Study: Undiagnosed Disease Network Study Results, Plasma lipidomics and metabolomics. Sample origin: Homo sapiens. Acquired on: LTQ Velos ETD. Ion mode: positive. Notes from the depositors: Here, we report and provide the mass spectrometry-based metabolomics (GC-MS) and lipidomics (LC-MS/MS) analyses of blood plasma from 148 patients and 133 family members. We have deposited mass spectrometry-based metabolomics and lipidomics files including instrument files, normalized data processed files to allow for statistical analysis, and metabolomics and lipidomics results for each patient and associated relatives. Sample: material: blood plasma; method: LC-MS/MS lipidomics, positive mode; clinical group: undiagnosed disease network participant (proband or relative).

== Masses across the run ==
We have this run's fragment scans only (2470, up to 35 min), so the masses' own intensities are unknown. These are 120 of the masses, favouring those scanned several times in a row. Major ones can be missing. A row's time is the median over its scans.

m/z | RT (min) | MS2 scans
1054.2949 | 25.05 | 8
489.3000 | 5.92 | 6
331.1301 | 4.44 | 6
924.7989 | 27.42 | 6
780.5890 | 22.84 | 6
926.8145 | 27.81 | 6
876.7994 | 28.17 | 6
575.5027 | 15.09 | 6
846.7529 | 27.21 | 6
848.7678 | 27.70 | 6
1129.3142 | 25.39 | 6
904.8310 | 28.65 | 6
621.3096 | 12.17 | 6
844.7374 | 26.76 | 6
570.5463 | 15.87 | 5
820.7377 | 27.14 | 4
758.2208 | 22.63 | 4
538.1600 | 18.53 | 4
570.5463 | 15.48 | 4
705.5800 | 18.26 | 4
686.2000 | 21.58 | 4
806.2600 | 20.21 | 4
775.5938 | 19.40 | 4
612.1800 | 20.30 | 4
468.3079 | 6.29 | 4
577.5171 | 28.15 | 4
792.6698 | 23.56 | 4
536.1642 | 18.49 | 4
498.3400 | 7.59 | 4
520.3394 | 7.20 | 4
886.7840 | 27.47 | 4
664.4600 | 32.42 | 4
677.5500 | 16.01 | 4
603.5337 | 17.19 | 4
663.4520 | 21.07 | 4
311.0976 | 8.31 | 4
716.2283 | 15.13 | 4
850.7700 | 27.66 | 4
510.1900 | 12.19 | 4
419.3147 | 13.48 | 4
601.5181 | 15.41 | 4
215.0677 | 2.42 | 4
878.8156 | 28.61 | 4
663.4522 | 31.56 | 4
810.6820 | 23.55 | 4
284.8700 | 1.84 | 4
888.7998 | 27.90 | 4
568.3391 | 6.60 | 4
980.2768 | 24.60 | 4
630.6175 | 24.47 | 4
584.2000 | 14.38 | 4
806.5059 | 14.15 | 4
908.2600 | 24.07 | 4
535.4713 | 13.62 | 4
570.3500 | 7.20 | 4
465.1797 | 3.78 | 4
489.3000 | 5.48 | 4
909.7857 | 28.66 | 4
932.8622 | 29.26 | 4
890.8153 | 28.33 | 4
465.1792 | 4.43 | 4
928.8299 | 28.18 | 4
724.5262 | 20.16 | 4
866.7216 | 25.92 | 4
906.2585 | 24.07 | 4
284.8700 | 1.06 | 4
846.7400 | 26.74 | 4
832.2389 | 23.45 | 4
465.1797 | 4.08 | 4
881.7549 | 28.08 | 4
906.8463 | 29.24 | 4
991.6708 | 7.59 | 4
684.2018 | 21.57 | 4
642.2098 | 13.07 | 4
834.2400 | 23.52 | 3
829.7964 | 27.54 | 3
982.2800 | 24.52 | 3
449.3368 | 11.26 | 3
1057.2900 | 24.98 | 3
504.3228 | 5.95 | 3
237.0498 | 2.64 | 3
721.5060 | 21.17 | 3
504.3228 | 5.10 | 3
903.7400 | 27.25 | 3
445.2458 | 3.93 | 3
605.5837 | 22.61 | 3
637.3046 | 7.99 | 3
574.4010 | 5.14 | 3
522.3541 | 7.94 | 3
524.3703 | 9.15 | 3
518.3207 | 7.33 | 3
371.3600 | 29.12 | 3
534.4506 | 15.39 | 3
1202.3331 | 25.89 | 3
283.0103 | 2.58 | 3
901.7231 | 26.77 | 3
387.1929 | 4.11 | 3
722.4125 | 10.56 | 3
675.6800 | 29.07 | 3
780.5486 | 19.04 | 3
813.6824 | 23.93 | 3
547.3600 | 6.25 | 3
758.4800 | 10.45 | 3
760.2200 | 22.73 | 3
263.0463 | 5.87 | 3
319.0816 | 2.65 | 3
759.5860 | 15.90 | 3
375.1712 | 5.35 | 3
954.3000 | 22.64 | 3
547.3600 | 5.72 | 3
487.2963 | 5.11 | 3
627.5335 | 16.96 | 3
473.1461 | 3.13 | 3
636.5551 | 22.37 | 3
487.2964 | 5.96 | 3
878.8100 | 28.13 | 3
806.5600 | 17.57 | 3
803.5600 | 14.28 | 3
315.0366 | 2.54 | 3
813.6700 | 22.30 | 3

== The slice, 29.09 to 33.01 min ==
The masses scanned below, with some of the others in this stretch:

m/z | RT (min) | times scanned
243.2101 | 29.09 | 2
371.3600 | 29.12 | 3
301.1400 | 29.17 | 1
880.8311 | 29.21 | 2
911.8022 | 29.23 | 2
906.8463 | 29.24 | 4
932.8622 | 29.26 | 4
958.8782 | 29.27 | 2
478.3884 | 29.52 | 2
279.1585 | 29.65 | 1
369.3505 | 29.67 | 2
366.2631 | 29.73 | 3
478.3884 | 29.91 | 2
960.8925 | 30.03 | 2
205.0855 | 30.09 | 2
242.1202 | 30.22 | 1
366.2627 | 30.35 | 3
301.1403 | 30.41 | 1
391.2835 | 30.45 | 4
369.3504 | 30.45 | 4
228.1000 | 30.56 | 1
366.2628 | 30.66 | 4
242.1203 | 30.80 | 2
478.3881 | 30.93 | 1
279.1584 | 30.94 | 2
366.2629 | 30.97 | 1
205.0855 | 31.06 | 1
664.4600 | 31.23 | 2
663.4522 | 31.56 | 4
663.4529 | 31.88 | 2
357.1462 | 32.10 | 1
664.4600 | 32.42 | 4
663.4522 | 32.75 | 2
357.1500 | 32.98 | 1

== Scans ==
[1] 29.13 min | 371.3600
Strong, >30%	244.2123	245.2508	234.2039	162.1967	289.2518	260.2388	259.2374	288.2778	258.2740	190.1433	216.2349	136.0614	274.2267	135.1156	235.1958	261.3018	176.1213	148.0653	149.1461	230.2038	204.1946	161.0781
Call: By mass alone: 136.0614 C5H6N5+.

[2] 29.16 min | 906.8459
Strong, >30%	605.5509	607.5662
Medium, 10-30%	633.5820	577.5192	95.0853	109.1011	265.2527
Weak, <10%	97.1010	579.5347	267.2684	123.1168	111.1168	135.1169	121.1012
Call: Level 3: TG 54:1 | C57H108O6 | [M+NH4]+.
Annotated peaks: 633.5820 C41H77O4+ | 607.5662 C39H75O4+ | 605.5509 C39H73O4+ | 579.5347 C37H71O4+ | 577.5192 C37H69O4+ | 267.2684 C18H35O+ | 265.2527 C18H33O+ | 135.1169 C10H15+ | 123.1168 C9H15+ | 121.1012 C9H13+ | 111.1168 C8H15+ | 109.1011 C8H13+ | 97.1010 C7H13+ | 95.0853 C7H11+

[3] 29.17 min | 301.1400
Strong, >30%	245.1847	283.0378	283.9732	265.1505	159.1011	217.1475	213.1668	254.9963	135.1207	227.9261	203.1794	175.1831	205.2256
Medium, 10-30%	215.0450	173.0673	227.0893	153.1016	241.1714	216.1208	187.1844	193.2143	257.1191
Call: Tentative composition C16H22NaO4+. A better scan would help confirm this.

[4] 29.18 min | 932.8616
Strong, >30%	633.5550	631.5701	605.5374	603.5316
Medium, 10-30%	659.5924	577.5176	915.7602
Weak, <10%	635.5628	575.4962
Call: Ion formula C59H114NO6+; adduct and structure open.

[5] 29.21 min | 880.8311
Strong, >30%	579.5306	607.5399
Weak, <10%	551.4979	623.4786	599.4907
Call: Ion formula C55H110NO6+; adduct and structure open.

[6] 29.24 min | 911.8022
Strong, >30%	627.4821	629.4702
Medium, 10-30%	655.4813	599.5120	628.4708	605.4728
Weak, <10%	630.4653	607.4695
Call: Comes out with scan 2, and together they fit one molecule, C57H108O6, as [M+NH4]+ there and [M+Na]+ here. So this ion is probably C57H108NaO6+.

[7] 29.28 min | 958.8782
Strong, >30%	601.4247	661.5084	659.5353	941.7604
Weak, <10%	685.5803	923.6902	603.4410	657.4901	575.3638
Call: Tentative composition C61H116NO6+. Much of the strong signal is not assigned to this ion.

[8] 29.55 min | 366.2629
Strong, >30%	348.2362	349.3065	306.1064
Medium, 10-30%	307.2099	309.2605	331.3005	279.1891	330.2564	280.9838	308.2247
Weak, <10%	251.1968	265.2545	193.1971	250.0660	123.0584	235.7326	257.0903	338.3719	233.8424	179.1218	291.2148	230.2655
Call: Tentative composition C21H36NO4+. A better scan would help confirm this. Much of the strong signal is not assigned to this ion.

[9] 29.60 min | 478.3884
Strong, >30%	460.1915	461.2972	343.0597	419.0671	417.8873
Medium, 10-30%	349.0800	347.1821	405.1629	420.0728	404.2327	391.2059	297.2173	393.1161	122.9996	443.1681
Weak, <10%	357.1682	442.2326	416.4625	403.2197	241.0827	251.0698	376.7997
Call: Tentative composition C29H52NO4+. Much of the strong signal is not assigned to this ion.

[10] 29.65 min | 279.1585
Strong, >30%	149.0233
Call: Ion C16H23O4+, likely [M+H]+ of C16H22O4; structure open. Likely class: Benzene and substituted derivatives. A better scan would help confirm this.
Possible structures for C16H22O4 [M+H]+ (probability): Dibutyl phthalate, CCCCOC(=O)c1ccccc1C(=O)OCCCC (27%) | Diisobutyl phthalate, CC(C)COC(=O)c1ccccc1C(=O)OCC(C)C (7%) | Octyl hydrogen phthalate, CCCCCCCCOC(=O)c1ccccc1C(=O)O (6%) | something else (60%)
Annotated peaks: 149.0233 C8H5O3+

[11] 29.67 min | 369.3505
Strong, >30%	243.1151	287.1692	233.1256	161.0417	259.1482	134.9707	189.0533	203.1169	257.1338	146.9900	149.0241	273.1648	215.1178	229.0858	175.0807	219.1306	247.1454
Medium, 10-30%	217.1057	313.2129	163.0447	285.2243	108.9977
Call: Ion formula C27H45+; adduct and structure open. A better scan would help confirm this. Much of the strong signal is not assigned to this ion.

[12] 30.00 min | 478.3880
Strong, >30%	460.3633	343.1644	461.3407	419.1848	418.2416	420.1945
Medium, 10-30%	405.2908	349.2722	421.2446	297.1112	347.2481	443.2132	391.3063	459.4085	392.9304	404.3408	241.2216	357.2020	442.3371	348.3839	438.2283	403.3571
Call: Tentative composition C29H52NO4+. Much of the strong signal is not assigned to this ion.

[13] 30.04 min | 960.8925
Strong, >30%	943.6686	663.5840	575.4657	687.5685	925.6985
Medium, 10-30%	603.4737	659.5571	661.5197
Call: Tentative composition C61H118NO6+. A better scan would help confirm this. Much of the strong signal is not assigned to this ion.

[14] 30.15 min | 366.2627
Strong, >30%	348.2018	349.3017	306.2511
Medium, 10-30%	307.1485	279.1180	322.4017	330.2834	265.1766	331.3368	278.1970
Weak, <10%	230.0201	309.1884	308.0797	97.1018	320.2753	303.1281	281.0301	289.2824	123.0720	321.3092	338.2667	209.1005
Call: Tentative composition C21H36NO4+. A better scan would help confirm this. Much of the strong signal is not assigned to this ion.

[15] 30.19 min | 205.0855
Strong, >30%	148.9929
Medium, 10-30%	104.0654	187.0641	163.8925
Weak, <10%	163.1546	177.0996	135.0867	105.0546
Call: Tentative composition C12H13O3+. A better scan would help confirm this. Much of the strong signal is not assigned to this ion.

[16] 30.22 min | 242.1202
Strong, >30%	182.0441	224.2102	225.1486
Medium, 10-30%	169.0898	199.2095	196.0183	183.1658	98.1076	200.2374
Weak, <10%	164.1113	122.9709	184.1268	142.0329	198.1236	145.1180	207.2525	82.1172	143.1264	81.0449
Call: Tentative composition C12H20NO2S+. A better scan would help confirm this. Much of the strong signal is not assigned to this ion.

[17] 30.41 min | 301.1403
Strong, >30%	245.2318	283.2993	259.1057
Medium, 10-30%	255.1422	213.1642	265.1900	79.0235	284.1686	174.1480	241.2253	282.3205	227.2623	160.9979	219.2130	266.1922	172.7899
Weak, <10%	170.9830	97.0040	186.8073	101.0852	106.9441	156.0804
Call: Tentative composition C16H22NaO4+. A better scan would help confirm this.

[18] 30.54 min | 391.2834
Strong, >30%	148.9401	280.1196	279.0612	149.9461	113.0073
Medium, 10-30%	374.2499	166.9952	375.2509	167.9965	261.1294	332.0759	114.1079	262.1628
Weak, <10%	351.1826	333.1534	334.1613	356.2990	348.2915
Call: Ion formula C24H39O4+; adduct and structure open. A better scan would help confirm this. Much of the strong signal is not assigned to this ion.

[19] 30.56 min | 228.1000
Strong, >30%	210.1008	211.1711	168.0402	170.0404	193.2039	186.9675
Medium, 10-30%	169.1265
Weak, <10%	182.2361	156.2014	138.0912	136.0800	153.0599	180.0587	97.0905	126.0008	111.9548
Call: By mass alone: 138.0912 C8H12NO+.

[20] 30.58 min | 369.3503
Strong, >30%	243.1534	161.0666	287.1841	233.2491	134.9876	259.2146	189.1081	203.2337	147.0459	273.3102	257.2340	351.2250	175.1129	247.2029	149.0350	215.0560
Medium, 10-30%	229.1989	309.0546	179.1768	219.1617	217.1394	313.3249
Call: Tentative composition C27H45+. A better scan would help confirm this. Much of the strong signal is not assigned to this ion.

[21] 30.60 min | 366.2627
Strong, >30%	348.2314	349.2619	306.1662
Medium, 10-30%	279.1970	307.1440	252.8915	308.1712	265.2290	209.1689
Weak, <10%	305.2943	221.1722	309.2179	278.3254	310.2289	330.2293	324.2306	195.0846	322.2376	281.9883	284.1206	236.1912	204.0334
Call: Tentative composition C21H36NO4+. A better scan would help confirm this.

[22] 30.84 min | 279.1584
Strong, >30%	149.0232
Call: Ion C16H23O4+, likely [M+H]+ of C16H22O4; structure open. Likely class: Benzene and substituted derivatives.
Possible structures for C16H22O4 [M+H]+ (probability): Dibutyl phthalate, CCCCOC(=O)c1ccccc1C(=O)OCCCC (27%) | Octyl hydrogen phthalate, CCCCCCCCOC(=O)c1ccccc1C(=O)O (7%) | Diisobutyl phthalate, CC(C)COC(=O)c1ccccc1C(=O)OCC(C)C (7%) | something else (59%)
Annotated peaks: 149.0232 C8H5O3+

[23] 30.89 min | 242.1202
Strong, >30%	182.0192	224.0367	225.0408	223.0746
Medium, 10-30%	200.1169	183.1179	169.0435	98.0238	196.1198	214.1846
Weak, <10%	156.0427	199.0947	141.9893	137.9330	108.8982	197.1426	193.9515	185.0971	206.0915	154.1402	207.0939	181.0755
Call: Tentative composition C12H20NO2S+. A better scan would help confirm this. Much of the strong signal is not assigned to this ion.

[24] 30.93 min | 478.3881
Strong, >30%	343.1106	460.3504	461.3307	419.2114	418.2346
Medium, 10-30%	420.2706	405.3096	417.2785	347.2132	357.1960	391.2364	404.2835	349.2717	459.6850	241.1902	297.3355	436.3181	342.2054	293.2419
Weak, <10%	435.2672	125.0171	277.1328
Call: Tentative composition C29H52NO4+. A better scan would help confirm this. Much of the strong signal is not assigned to this ion.

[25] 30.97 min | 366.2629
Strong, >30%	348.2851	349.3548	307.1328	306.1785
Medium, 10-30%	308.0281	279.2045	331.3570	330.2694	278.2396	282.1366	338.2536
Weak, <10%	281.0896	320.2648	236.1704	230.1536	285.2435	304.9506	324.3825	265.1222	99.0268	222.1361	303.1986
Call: Tentative composition C21H36NO4+. Much of the strong signal is not assigned to this ion.

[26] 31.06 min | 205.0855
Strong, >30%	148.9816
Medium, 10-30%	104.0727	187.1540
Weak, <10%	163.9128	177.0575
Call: Tentative composition C12H13O3+. Much of the strong signal is not assigned to this ion.

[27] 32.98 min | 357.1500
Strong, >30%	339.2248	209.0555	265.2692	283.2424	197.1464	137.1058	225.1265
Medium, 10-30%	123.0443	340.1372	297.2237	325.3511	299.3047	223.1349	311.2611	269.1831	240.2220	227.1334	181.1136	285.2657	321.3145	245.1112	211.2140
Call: By mass alone: 123.0443 C7H7O2+.

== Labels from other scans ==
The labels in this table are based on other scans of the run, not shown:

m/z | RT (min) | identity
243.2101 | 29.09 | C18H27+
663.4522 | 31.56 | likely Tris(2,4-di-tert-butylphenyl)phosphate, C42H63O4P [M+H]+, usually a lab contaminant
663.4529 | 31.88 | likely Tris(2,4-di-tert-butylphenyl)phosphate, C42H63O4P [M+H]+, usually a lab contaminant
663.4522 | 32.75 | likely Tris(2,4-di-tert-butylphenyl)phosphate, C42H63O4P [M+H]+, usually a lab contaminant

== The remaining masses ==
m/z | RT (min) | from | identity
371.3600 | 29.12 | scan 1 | unassigned
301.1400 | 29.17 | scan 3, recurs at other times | tentatively C16H22NaO4+ (perhaps background, or a peak's tail)
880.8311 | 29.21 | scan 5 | probably C55H110NO6+
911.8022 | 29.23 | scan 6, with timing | probably [M+Na]+ of the molecule that gives 906.8463 (TG 54:1)
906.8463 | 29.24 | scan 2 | TG 54:1, C57H108O6 [M+NH4]+
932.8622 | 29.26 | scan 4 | probably C59H114NO6+
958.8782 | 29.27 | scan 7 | tentatively C61H116NO6+ (the spectrum may be mixed)
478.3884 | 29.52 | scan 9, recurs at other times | tentatively C29H52NO4+ (the spectrum may be mixed) (perhaps background, or a peak's tail)
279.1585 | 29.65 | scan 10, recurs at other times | probably C16H22O4 [M+H]+ (perhaps background, or a peak's tail)
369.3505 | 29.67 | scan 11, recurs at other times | probably C27H45+ (the spectrum may be mixed) (perhaps background, or a peak's tail)
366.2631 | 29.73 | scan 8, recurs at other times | tentatively C21H36NO4+ (the spectrum may be mixed) (perhaps background, or a peak's tail)
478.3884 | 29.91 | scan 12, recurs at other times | tentatively C29H52NO4+ (the spectrum may be mixed) (perhaps background, or a peak's tail)
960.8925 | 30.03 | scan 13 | tentatively C61H118NO6+ (the spectrum may be mixed)
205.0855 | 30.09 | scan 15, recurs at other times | tentatively C12H13O3+ (the spectrum may be mixed) (perhaps background, or a peak's tail)
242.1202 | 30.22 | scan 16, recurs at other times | tentatively C12H20NO2S+ (the spectrum may be mixed) (perhaps background, or a peak's tail)
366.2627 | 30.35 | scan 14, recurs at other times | tentatively C21H36NO4+ (the spectrum may be mixed) (perhaps background, or a peak's tail)
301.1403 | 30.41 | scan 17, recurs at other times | tentatively C16H22NaO4+ (perhaps background, or a peak's tail)
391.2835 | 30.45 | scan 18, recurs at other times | probably C24H39O4+ (the spectrum may be mixed) (perhaps background, or a peak's tail)
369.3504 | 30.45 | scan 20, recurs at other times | tentatively C27H45+ (the spectrum may be mixed) (perhaps background, or a peak's tail)
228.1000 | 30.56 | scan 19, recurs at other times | unassigned (perhaps background, or a peak's tail)
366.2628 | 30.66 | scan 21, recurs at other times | tentatively C21H36NO4+ (perhaps background, or a peak's tail)
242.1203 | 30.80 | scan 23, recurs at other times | tentatively C12H20NO2S+ (the spectrum may be mixed) (perhaps background, or a peak's tail)
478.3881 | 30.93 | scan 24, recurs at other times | tentatively C29H52NO4+ (the spectrum may be mixed) (perhaps background, or a peak's tail)
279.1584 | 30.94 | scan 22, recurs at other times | probably C16H22O4 [M+H]+ (perhaps background, or a peak's tail)
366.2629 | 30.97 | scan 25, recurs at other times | tentatively C21H36NO4+ (the spectrum may be mixed) (perhaps background, or a peak's tail)
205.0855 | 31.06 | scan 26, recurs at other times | tentatively C12H13O3+ (the spectrum may be mixed) (perhaps background, or a peak's tail)
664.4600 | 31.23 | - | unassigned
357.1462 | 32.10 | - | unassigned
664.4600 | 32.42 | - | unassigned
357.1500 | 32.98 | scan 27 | unassigned

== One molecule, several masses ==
- At 29.24 min, 2 masses probably come from one molecule, TG 54:1 (C57H108O6): 906.8463 [M+NH4]+ and 911.8022 [M+Na]+.